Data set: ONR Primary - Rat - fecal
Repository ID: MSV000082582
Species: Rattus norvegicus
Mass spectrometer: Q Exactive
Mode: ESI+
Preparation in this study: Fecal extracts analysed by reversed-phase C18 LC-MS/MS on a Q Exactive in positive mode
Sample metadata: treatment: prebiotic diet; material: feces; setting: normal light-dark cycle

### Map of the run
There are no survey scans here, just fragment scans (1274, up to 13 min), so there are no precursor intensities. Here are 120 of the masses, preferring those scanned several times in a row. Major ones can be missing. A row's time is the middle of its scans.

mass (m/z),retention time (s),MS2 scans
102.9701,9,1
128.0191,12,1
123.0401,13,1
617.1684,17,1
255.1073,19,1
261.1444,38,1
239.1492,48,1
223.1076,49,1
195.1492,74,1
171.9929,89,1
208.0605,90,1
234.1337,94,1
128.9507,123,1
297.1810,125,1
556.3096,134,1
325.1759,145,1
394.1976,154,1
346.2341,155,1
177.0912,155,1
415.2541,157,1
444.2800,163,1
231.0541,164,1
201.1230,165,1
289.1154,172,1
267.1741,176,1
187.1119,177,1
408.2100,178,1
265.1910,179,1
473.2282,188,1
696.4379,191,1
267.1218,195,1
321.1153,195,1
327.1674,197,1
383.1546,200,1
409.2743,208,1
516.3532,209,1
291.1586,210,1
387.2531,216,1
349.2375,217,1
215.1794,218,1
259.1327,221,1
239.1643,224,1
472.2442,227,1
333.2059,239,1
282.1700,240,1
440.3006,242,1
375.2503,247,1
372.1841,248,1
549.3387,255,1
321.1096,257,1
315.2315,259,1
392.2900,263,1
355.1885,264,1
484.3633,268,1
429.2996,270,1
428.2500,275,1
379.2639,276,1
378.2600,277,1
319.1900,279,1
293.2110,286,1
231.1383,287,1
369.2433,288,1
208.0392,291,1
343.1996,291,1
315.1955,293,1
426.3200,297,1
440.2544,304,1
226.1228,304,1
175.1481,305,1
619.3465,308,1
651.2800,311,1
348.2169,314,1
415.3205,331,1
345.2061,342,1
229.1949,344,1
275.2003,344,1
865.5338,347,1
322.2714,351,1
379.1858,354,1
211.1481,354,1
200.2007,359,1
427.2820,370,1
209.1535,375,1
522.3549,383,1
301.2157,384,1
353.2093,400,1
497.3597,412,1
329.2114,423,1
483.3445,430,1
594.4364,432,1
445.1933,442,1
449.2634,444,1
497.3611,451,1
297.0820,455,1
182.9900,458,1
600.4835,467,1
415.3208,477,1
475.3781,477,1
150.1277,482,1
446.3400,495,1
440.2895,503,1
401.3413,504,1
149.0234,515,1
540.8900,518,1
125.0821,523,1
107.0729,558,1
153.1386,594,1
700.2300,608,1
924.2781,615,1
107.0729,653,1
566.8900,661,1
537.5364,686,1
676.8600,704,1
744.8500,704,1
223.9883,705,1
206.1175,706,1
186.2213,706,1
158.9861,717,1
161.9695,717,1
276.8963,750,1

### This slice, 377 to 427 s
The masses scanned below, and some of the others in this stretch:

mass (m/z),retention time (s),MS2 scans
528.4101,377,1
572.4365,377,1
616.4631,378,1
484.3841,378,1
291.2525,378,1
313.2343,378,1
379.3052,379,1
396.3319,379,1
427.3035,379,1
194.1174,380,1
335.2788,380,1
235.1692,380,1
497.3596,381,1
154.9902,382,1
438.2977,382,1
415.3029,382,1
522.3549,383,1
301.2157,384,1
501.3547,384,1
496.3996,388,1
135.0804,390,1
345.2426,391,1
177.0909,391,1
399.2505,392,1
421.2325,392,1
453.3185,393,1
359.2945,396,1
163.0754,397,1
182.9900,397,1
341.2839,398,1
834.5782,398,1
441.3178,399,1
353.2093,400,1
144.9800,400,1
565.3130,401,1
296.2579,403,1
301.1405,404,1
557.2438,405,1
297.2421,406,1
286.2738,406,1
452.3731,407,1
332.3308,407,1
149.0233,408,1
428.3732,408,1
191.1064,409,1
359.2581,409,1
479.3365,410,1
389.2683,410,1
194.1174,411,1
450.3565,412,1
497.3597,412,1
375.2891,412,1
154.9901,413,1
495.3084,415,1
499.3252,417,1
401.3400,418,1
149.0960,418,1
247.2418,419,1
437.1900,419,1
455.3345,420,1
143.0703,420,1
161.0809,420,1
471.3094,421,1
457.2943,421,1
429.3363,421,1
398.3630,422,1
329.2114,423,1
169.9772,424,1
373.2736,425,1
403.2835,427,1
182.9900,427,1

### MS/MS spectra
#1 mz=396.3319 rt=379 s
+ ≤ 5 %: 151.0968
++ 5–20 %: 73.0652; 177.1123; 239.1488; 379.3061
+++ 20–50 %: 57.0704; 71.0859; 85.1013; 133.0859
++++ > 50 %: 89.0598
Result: [M+NH4]+ of C20H42O6; a weak lead is 2-[2-[2-[2-(2-decoxyethoxy)ethoxy]ethoxy]ethoxy]ethanol, CCCCCCCCCCOCCOCCOCCOCCOCCO or something close to it. (p = 0.53). Likely class: Organooxygen compounds.
Peaks: 57.0704 = C4H9+ | 71.0859 = C5H11+ | 73.0652 = C4H9O+ | 85.1013 = C6H13+ | 89.0598 = C4H9O2+ | 133.0859 = C6H13O3+ | 151.0968 = C6H15O4+ | 177.1123 = C8H17O4+ | 239.1488 = C10H23O6+ (C10H23N lost) | 379.3061 = C20H43O6+ (NH3 lost)

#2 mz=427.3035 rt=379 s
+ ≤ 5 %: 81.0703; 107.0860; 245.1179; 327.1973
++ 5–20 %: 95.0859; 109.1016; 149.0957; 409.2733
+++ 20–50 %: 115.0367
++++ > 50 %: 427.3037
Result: Ion C22H44NaO6+, likely [M+Na]+ of C22H44O6; structure open. This scan alone may not settle the call. (p = 0.89).
Peaks: 81.0703 = C6H9+ | 95.0859 = C7H11+ | 107.0860 = C8H11+ | 109.1016 = C8H13+ | 115.0367 = C3H8NaO3+ | 149.0957 = C10H13O+ | 427.3037 = precursor

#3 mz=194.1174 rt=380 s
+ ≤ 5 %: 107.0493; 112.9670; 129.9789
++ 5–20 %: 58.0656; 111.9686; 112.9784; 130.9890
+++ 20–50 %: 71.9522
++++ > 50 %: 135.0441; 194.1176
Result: Ion C11H16NO2+, likely [M]+ of C11H16NO2; structure open. (p = 0.81).
Peaks: 58.0656 = C3H8N+ (C8H8O2 lost) | 107.0493 = C7H7O+ (C4H9NO lost) | 135.0441 = C8H7O2+ (C3H9N lost) | 194.1176 = precursor
Ranked candidates for C11H16NO2 [M]+: (4-carboxyphenyl)methyl-trimethylazanium, C[N+](C)(C)Cc1ccc(C(=O)O)cc1, p=0.48 | (3-carboxyphenyl)methyl-trimethylazanium, C[N+](C)(C)Cc1cccc(C(=O)O)c1, p=0.03 | something else, p=0.49

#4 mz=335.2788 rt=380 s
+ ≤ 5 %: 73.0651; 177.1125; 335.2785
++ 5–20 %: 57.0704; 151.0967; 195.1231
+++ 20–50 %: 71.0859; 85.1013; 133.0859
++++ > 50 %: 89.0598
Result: [M+H]+ of C18H38O5; a weak lead is 2-[2-[2-(2-decoxyethoxy)ethoxy]ethoxy]ethanol, CCCCCCCCCCOCCOCCOCCOCCO or something close to it. (p = 0.70). Likely class: Organooxygen compounds.
Peaks: 57.0704 = C4H9+ | 71.0859 = C5H11+ | 73.0651 = C4H9O+ | 85.1013 = C6H13+ | 151.0967 = C6H15O4+ (C12H24O lost) | 195.1231 = C8H19O5+ (C10H20 lost) | 335.2785 = precursor

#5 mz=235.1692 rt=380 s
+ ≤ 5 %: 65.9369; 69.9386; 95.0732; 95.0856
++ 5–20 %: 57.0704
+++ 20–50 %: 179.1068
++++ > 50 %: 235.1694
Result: [M+H]+ of C15H22O2, probably 3,5-Ditert-butyl-4-hydroxybenzaldehyde, CC(C)(C)c1cc(C=O)cc(C(C)(C)C)c1O. (p = 0.88).
Peaks: 57.0704 = C4H9+ (*C(C)(C)C) | 95.0856 = C7H11+ (C8H12O2 lost) | 179.1068 = C11H15O2+ (*c1cc(C=O)cc(C(C)(C)C)c1O) | 235.1694 = precursor
Ranked candidates for C15H22O2 [M+H]+: 3,5-Ditert-butyl-4-hydroxybenzaldehyde, CC(C)(C)c1cc(C=O)cc(C(C)(C)C)c1O, p=0.88 | 3,5-Di-tert-butylsalicylaldehyde, CC(C)(C)c1cc(C=O)c(O)c(C(C)(C)C)c1, p=0.06 | something else, p=0.06

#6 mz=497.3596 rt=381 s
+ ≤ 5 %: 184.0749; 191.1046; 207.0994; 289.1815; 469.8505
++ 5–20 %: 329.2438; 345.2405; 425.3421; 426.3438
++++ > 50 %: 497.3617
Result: Ion C30H50NaO4+, likely [M+Na]+ of C30H50O4; structure open. (p = 0.70).
Peaks: 191.1046 = C10H16NaO2+ | 207.0994 = C10H16NaO3+ | 345.2405 = C20H34NaO3+ (C10H16O lost) | 425.3421 = C29H45O2+ | 497.3617 = precursor

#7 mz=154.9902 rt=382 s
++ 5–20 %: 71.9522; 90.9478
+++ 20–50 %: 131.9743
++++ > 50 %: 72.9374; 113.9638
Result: Likely inorganic or metal-containing ion. (p = 0.80)

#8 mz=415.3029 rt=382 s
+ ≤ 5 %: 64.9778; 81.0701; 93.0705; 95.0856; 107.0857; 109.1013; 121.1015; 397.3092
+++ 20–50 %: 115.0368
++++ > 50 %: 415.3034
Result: Low-mass fragments fit 121.1015 C9H13+, 109.1013 C8H13+, 107.0857 C8H11+, 95.0856 C7H11+, 93.0705 C7H9+, 81.0701 C6H9+.

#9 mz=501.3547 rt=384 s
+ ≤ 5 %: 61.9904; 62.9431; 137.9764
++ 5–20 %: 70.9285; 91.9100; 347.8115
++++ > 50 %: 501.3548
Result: Ion formula C29H50NaO5+; adduct and structure open. Another ion of the same compound would help confirm this.

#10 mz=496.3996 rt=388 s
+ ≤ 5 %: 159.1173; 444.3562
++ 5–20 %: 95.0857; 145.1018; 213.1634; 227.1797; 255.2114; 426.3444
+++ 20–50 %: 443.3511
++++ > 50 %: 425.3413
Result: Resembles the [M+NH4]+ spectrum of trihydroxycholestanoic acid (CC(CCCC(C)C1CCC2C3C(O)CC4CC(O)CCC4(C)C3CC(O)C12C)C(=O)O, m/z 468.3684); the precursor differs by +C2H4. 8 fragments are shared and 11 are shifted. Likely C29H50O5, observed as [M+NH4]+. The link is tentative.
Peaks: 95.0857 = C7H11+ | 145.1018 = C11H13+ | 159.1173 = C12H15+ | 213.1634 = C16H21+ | 227.1797 = C17H23+ | 255.2114 = C19H27+ | 425.3413 = C29H45O2+ | 443.3511 = C29H47O3+ (2 H2O + NH3 lost)

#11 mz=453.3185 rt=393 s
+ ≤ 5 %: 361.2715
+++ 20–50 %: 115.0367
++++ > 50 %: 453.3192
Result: Ion C24H46NaO6+, likely [M+Na]+ of C24H46O6; structure open. (p = 0.71).
Peaks: 115.0367 = C3H8NaO3+ | 361.2715 = C21H38NaO3+ (C3H8O3 lost) | 453.3192 = precursor

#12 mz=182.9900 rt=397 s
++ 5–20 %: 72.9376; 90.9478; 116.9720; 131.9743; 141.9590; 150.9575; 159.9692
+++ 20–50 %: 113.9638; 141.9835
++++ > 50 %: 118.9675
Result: Likely inorganic or metal-containing ion. (p = 0.80)

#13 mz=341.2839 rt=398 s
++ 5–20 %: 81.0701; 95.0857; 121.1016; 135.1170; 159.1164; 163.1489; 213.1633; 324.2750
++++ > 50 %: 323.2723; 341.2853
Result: Ion formula C24H37O+; adduct and structure open.

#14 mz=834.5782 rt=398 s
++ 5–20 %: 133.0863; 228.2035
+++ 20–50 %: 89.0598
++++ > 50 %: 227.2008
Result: Likely CCCCCCCCCCCC(=O)OCCOCCOCCOCCOCCOCCOCCOCCOCCOCCOCCOCCOCCOCCO or a close isomer (C40H80O16, [M+NH4]+). (p = 0.74).
Peaks: 89.0598 = C4H9O2+ | 133.0863 = C6H13O3+ | 227.2008 = C14H27O2+

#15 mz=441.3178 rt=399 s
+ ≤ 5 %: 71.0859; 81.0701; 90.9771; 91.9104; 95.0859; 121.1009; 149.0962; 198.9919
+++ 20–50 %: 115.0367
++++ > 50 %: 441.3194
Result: Candidate ion formulas, none certain: C23H46NaO6+, score 0.09. Low-mass fragments fit 149.0962 C10H13O+, 121.1009 C9H13+, 95.0859 C7H11+, 81.0701 C6H9+, 71.0859 C5H11+.

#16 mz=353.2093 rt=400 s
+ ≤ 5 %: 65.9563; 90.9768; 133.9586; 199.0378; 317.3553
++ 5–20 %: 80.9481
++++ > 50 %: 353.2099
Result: Ion formula C21H30NaO3+; adduct and structure open. Another ion of the same compound would help confirm this.

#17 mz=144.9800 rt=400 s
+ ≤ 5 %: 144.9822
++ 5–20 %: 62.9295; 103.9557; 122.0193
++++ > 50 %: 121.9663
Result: Likely inorganic or metal-containing ion. (p = 0.80)

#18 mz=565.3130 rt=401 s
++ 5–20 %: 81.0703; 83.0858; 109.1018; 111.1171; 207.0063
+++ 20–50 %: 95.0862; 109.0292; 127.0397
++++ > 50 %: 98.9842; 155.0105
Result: Tentative composition C27H50O10P+. (p = 0.74).
Peaks: 81.0703 = C6H9+ | 83.0858 = C6H11+ | 95.0862 = C7H11+ | 98.9842 = H4O4P+ | 109.0292 = C6H5O2+ | 109.1018 = C8H13+ | 111.1171 = C8H15+ | 127.0397 = C6H7O3+ | 155.0105 = C3H8O5P+ | 207.0063 = C6H8O6P+

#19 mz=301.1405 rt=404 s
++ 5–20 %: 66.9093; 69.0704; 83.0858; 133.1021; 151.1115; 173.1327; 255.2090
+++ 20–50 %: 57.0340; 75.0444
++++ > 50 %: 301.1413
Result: Tentative composition C16H22NaO4+. This scan alone may not settle the call. (p = 0.73).
Peaks: 57.0340 = C3H5O+ | 69.0704 = C5H9+ | 75.0444 = C3H7O2+ | 83.0858 = C6H11+ | 133.1021 = C10H13+ (C6H9NaO4 lost) | 151.1115 = C10H15O+ (C6H7NaO3 lost) | 173.1327 = C13H17+ (C3H5NaO4 lost) | 301.1413 = precursor

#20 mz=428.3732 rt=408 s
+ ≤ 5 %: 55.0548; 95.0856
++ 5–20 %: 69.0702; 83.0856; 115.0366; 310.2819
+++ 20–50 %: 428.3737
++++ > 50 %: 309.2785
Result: Ion formula C25H50NO4+; adduct and structure open. (p = 0.99).
Peaks: 55.0548 = C4H7+ | 69.0702 = C5H9+ | 83.0856 = C6H11+ | 95.0856 = C7H11+ | 309.2785 = C20H37O2+ (C5H13NO2 lost) | 428.3737 = precursor

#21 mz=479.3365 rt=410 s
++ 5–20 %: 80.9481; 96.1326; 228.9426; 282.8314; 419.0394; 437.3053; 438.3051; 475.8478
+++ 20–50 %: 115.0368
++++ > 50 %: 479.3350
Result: Tentative composition C26H48NaO6+. This scan alone may not settle the call.

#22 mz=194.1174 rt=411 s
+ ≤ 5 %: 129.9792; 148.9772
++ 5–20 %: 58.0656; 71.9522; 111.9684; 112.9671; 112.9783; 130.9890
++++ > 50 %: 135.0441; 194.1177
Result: Ion C11H16NO2+, likely [M]+ of C11H16NO2; structure open. (p = 0.81).
Peaks: 58.0656 = C3H8N+ (C8H8O2 lost) | 135.0441 = C8H7O2+ (C3H9N lost) | 194.1177 = precursor
Ranked candidates for C11H16NO2 [M]+: (4-carboxyphenyl)methyl-trimethylazanium, C[N+](C)(C)Cc1ccc(C(=O)O)cc1, p=0.48 | (3-carboxyphenyl)methyl-trimethylazanium, C[N+](C)(C)Cc1cccc(C(=O)O)c1, p=0.03 | something else, p=0.49

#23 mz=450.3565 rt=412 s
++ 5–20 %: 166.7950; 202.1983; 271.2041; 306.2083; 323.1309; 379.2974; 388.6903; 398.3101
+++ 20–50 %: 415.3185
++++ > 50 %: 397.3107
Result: Ion C27H48NO4+, likely [M+NH4]+ of C27H44O4; structure open. This scan alone may not settle the call. (p = 0.71).
Peaks: 397.3107 = C27H41O2+ (2 H2O + NH3 lost)
Ranked candidates for C27H44O4 [M+NH4]+: 3beta,7alpha-Dihydroxy-5-cholestenoate, CC(CCCC(C)C1CCC2C3C(O)C=C4CC(O)CCC4(C)C3CCC12C)C(=O)O, p=0.12 | something else, p=0.88

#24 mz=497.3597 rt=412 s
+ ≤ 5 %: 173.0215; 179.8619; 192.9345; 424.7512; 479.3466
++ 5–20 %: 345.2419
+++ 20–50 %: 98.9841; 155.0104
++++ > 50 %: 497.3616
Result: Tentative composition C30H50NaO4+. This scan alone may not settle the call. (p = 0.77).
Peaks: 173.0215 = C8H6NaO3+ | 345.2419 = C22H33O3+ (C8H17NaO lost) | 497.3616 = precursor
Ranked candidates for C30H50O4 [M+Na]+: Bryodulcosigenin, CC(CCC(O)C(C)(C)O)C1CCC2(C)C3CC=C4C(CCC(O)C4(C)C)C3(C)C(=O)CC12C, p=0.28 | something else, p=0.72

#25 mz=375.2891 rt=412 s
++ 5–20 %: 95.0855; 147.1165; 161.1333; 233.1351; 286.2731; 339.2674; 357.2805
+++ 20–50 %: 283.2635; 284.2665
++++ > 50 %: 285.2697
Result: Ion C24H39O3+, likely [M+H]+ of C24H38O3; structure open. Much of the strong signal is not assigned to this ion.

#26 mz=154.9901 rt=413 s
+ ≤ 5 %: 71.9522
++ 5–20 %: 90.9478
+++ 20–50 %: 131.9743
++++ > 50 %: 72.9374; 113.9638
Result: Likely inorganic or metal-containing ion. (p = 0.80)

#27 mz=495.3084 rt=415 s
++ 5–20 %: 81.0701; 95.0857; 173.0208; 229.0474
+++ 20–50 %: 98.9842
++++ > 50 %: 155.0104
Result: Ion C24H48O8P+, likely [M+H]+ of C24H47O8P; structure open. (p = 0.99). Likely class: Glycerophospholipids.
Peaks: 81.0701 = C6H9+ | 95.0857 = C7H11+ | 98.9842 = H4O4P+ | 155.0104 = C3H8O5P+ | 173.0208 = C3H10O6P+ | 229.0474 = C6H14O7P+

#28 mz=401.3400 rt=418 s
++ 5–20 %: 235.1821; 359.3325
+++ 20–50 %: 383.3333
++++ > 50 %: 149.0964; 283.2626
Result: Tentative composition C27H45O2+. (p = 0.51).
Peaks: 149.0964 = C10H13O+ | 283.2626 = C18H35O2+ (C9H10 lost) | 359.3325 = C25H43O+ (C2H2O lost)
Ranked candidates for C27H44O2 [M+H]+: alfacalcidol, C=C1C(=CC=C2CCCC3(C)C2CCC3C(C)CCCC(C)C)CC(O)CC1O, p=0.26 | something else, p=0.74

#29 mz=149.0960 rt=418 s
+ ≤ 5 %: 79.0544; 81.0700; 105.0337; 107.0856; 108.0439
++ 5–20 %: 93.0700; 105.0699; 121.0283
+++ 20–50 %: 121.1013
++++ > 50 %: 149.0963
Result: Ion C10H13O+, likely [M+H]+ of C10H12O; structure open. (p = 0.70).
Peaks: 79.0544 = C6H7+ (C4H6O lost) | 81.0700 = C6H9+ (C4H4O lost) | 93.0700 = C7H9+ (C3H4O lost) | 105.0337 = C7H5O+ (C3H8 lost) | 105.0699 = C8H9+ (C2H4O lost) | 107.0856 = C8H11+ (C2H2O lost) | 121.1013 = C9H13+ (CO lost) | 149.0963 = precursor
Ranked candidates for C10H12O [M+H]+: Mesitaldehyde, Cc1cc(C)c(C=O)c(C)c1, p=0.09 | Cuminaldehyde, CC(C)c1ccc(C=O)cc1, p=0.03 | 2,4,5-trimethylbenzaldehyde, Cc1cc(C)c(C=O)cc1C, p=0.03 | something else, p=0.85

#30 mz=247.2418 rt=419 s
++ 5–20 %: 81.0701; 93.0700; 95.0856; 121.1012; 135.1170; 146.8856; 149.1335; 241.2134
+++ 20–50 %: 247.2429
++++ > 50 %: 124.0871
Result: Ion formula C18H31+; adduct and structure open. This scan alone may not settle the call. Much of the strong signal is not assigned to this ion.

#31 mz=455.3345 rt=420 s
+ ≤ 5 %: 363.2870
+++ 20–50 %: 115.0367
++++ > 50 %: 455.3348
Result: Ion C24H48NaO6+, likely [M+Na]+ of C24H48O6; structure open. (p = 1.00).
Peaks: 115.0367 = C3H8NaO3+ | 363.2870 = C21H40NaO3+ (C3H8O3 lost) | 455.3348 = precursor

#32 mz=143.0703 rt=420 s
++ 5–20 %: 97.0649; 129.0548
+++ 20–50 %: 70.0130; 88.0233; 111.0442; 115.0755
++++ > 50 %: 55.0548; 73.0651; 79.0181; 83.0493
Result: Ion formula C7H11O3+; adduct and structure open. (p = 1.00).
Peaks: 55.0548 = C4H7+ (C3H4O3 lost) | 73.0651 = C4H9O+ (C3H2O2 lost) | 79.0181 = C5H3O+ | 83.0493 = C5H7O+ (C2H4O2 lost) | 97.0649 = C6H9O+ (CH2O2 lost) | 111.0442 = C6H7O2+ (CH4O lost) | 115.0755 = C6H11O2+ (CO lost) | 129.0548 = C6H9O3+ (CH2 lost)
Ranked candidates for C7H12O4 [M+H-H2O]+: Methyl hexanedioate, COC(=O)CCCCC(=O)O, p=0.18 | something else, p=0.82

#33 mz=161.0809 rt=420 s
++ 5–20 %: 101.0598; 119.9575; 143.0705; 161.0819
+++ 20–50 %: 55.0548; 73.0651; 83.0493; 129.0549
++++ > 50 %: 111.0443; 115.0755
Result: Tentatively Methyl hexanedioate, COC(=O)CCCCC(=O)O (C7H12O4, [M+H]+). (p = 0.54).
Peaks: 55.0548 = C4H7+ (C3H6O4 lost) | 73.0651 = C4H9O+ (C3H4O3 lost) | 83.0493 = C5H7O+ (C2H6O3 lost) | 101.0598 = C5H9O2+ (C2H4O2 lost) | 111.0443 = C6H7O2+ | 115.0755 = C6H11O2+ (CH2O2 lost) | 129.0549 = C6H9O3+ (CH4O lost) | 143.0705 = C7H11O3+ (H2O lost) | 161.0819 = precursor
Ranked candidates for C7H12O4 [M+H]+: Methyl hexanedioate, COC(=O)CCCCC(=O)O, p=0.54 | pimelic acid, O=C(O)CCCCCC(=O)O, p=0.07 | something else, p=0.39

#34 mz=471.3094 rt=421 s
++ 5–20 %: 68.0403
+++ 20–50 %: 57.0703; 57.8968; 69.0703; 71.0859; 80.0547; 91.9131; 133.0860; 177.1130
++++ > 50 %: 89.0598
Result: Elutes with scan 31, and the two masses fit one molecule, C24H48O6, as [M+Na]+ there and [M+K]+ here. Without that clue: Low-mass fragments fit 133.0860 C6H13O3+, 89.0598 C4H9O2+, 71.0859 C5H11+, 69.0703 C5H9+, 57.0703 C4H9+.

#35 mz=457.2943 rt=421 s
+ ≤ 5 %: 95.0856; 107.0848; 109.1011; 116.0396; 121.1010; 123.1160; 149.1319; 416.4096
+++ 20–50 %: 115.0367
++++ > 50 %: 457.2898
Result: Low-mass fragments fit 121.1010 C9H13+, 109.1011 C8H13+, 95.0856 C7H11+.

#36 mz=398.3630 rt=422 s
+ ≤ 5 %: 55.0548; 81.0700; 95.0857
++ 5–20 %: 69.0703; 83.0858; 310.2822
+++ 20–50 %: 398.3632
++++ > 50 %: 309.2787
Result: Ion formula C24H48NO3+; adduct and structure open. (p = 1.00). Likely class: Fatty Acyls.
Peaks: 55.0548 = C4H7+ | 69.0703 = C5H9+ | 81.0700 = C6H9+ | 83.0858 = C6H11+ | 95.0857 = C7H11+ | 309.2787 = C20H37O2+ (C4H11NO lost) | 398.3632 = precursor
Ranked candidates for C24H48NO3 [M]+: CCCCCCCCC=CCCCCCCCC(=O)OCC[N+](C)(C)CCO, p=0.46 | something else, p=0.54

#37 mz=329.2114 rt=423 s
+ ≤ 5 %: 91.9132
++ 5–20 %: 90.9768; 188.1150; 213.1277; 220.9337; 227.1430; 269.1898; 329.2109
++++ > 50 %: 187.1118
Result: Ion C21H29O3+, likely [M+H]+ of C21H28O3; structure open. (p = 0.89). Likely class: Prenol lipids. This scan alone may not settle the call.
Peaks: 187.1118 = C13H15O+ (C8H14O2 lost) | 213.1277 = C15H17O+ (C6H12O2 lost) | 227.1430 = C16H19O+ (C5H10O2 lost) | 269.1898 = C19H25O+ (C2H4O2 lost) | 329.2109 = precursor
Ranked candidates for C21H28O3 [M+H]+: methyl 7-oxodehydroabietate, COC(=O)C1(C)CCCC2(C)c3ccc(C(C)C)cc3C(=O)CC12, p=0.44 | COC(=O)C1(C)CCCC2(C)c3cc(O)c(C(C)C)cc3C=CC12, p=0.09 | C=C(C)c1cc(O)cc2c1CCC1C(C)(C(=O)OC)CCCC21C, p=0.08 | something else, p=0.39

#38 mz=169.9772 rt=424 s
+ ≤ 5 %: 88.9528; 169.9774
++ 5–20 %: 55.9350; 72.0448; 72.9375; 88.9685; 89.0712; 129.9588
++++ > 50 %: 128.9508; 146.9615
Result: Likely inorganic or metal-containing ion. (p = 0.80)

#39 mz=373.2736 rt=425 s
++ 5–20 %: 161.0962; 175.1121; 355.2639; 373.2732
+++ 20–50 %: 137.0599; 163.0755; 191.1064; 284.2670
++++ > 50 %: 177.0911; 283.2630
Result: Ion formula C24H37O3+; adduct and structure open. (p = 0.99).
Peaks: 137.0599 = C8H9O2+ | 161.0962 = C11H13O+ | 163.0755 = C10H11O2+ | 175.1121 = C12H15O+ (C12H22O2 lost) | 177.0911 = C11H13O2+ (C13H24O lost) | 191.1064 = C12H15O2+ (C12H22O lost) | 355.2639 = C24H35O2+ (H2O lost) | 373.2732 = precursor

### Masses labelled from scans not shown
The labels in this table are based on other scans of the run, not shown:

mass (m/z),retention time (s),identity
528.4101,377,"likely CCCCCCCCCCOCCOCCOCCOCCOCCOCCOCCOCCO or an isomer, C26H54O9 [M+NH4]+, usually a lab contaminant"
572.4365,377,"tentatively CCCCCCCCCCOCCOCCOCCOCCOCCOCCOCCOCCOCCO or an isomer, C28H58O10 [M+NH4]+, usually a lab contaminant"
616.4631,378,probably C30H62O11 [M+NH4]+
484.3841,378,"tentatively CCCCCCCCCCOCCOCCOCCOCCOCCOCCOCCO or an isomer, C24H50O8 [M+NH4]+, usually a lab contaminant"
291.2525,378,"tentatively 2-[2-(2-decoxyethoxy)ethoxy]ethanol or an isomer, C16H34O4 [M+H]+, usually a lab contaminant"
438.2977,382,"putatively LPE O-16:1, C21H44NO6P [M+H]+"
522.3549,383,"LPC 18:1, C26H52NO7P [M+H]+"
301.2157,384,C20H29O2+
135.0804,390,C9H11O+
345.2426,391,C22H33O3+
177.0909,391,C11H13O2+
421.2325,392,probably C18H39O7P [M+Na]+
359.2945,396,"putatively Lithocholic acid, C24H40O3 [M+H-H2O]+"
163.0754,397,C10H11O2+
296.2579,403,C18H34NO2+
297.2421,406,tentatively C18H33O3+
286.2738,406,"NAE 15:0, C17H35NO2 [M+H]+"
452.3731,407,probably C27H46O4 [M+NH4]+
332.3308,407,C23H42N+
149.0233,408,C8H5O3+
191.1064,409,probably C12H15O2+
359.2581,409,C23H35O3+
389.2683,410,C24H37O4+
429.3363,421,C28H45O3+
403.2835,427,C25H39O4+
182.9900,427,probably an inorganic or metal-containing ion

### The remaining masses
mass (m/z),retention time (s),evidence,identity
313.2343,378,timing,"probably [M+Na]+ of the molecule that gives 291.2525 (tentatively 2-[2-(2-decoxyethoxy)ethoxy]ethanol or an isomer), usually a lab contaminant"
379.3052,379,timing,"probably [M+H]+ of the molecule that gives 396.3319 (C20H42O6), usually a lab contaminant"
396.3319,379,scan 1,"tentatively 2-[2-[2-[2-(2-decoxyethoxy)ethoxy]ethoxy]ethoxy]ethanol or an isomer, C20H42O6 [M+NH4]+, usually a lab contaminant"
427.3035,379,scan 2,probably C22H44O6 [M+Na]+
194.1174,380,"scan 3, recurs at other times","probably C11H16NO2 [M]+ (perhaps background, or a peak's tail)"
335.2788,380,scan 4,"tentatively 2-[2-[2-(2-decoxyethoxy)ethoxy]ethoxy]ethanol or an isomer, C18H38O5 [M+H]+, usually a lab contaminant"
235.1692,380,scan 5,"likely 3,5-Ditert-butyl-4-hydroxybenzaldehyde, C15H22O2 [M+H]+, usually a lab contaminant"
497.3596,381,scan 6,probably C30H50O4 [M+Na]+
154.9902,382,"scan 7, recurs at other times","probably an inorganic or metal-containing ion (perhaps background, or a peak's tail)"
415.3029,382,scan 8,unassigned
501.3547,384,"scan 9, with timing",probably [M+Na]+ of the molecule that gives 496.3996 (C29H50O5)
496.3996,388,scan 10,probably C29H50O5 [M+NH4]+
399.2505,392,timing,probably [M+H]+ of the molecule that gives 421.2325 (C18H39O7P)
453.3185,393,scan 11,probably C24H46O6 [M+Na]+
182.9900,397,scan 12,probably an inorganic or metal-containing ion
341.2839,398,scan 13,probably C24H37O+
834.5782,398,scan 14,"likely CCCCCCCCCCCC(=O)OCCOCCOCCOCCOCCOCCOCCOCCOCCOCCOCCOCCOCCOCCO or an isomer, C40H80O16 [M+NH4]+, usually a lab contaminant"
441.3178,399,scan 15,unassigned
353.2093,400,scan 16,probably C21H30NaO3+
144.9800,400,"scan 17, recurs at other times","probably an inorganic or metal-containing ion (perhaps background, or a peak's tail)"
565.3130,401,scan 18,tentatively C27H50O10P+
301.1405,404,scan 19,tentatively C16H22NaO4+
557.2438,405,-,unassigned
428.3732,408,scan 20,C25H50NO4+
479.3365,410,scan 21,tentatively C26H48NaO6+
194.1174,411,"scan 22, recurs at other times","probably C11H16NO2 [M]+ (perhaps background, or a peak's tail)"
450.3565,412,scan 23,probably C27H44O4 [M+NH4]+
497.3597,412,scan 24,tentatively C30H50NaO4+
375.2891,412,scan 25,probably C24H38O3 [M+H]+ (the spectrum may be mixed)
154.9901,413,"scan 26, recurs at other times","probably an inorganic or metal-containing ion (perhaps background, or a peak's tail)"
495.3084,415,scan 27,probably C24H47O8P [M+H]+
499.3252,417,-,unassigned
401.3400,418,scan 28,tentatively C27H45O2+
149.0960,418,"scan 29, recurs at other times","probably C10H12O [M+H]+ (perhaps background, or a peak's tail)"
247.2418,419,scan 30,probably C18H31+ (the spectrum may be mixed)
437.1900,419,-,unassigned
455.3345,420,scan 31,probably C24H48O6 [M+Na]+
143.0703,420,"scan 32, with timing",probably [M+H-H2O]+ of the molecule that gives 161.0809 (tentatively Methyl hexanedioate)
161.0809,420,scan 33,"tentatively Methyl hexanedioate, C7H12O4 [M+H]+"
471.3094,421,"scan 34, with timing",probably [M+K]+ of the molecule that gives 455.3345 (C24H48O6)
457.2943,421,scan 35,unassigned
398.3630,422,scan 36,C24H48NO3+
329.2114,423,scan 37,probably C21H28O3 [M+H]+
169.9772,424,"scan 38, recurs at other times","probably an inorganic or metal-containing ion (perhaps background, or a peak's tail)"
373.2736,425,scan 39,C24H37O3+

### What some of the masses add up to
- At 378 s, 2 masses probably come from one molecule, tentatively 2-[2-(2-decoxyethoxy)ethoxy]ethanol or an isomer (C16H34O4), usually a lab contaminant: 291.2525 [M+H]+ and 313.2343 [M+Na]+.
- At 379 s, 2 masses probably come from one molecule, tentatively 2-[2-[2-[2-(2-decoxyethoxy)ethoxy]ethoxy]ethoxy]ethanol or an isomer (C20H42O6), usually a lab contaminant: 396.3319 [M+NH4]+ and 379.3052 [M+H]+.
- At 388 s, 2 masses probably come from one molecule, C29H50O5: 496.3996 [M+NH4]+ and 501.3547 [M+Na]+.
- At 392 s, 2 masses probably come from one molecule, C18H39O7P: 421.2325 [M+Na]+ and 399.2505 [M+H]+.
- At 420 s, 2 masses probably come from one molecule, C24H48O6: 455.3345 [M+Na]+ and 471.3094 [M+K]+.
- At 420 s, 2 masses probably come from one molecule, tentatively Methyl hexanedioate (C7H12O4): 161.0809 [M+H]+ and 143.0703 [M+H-H2O]+.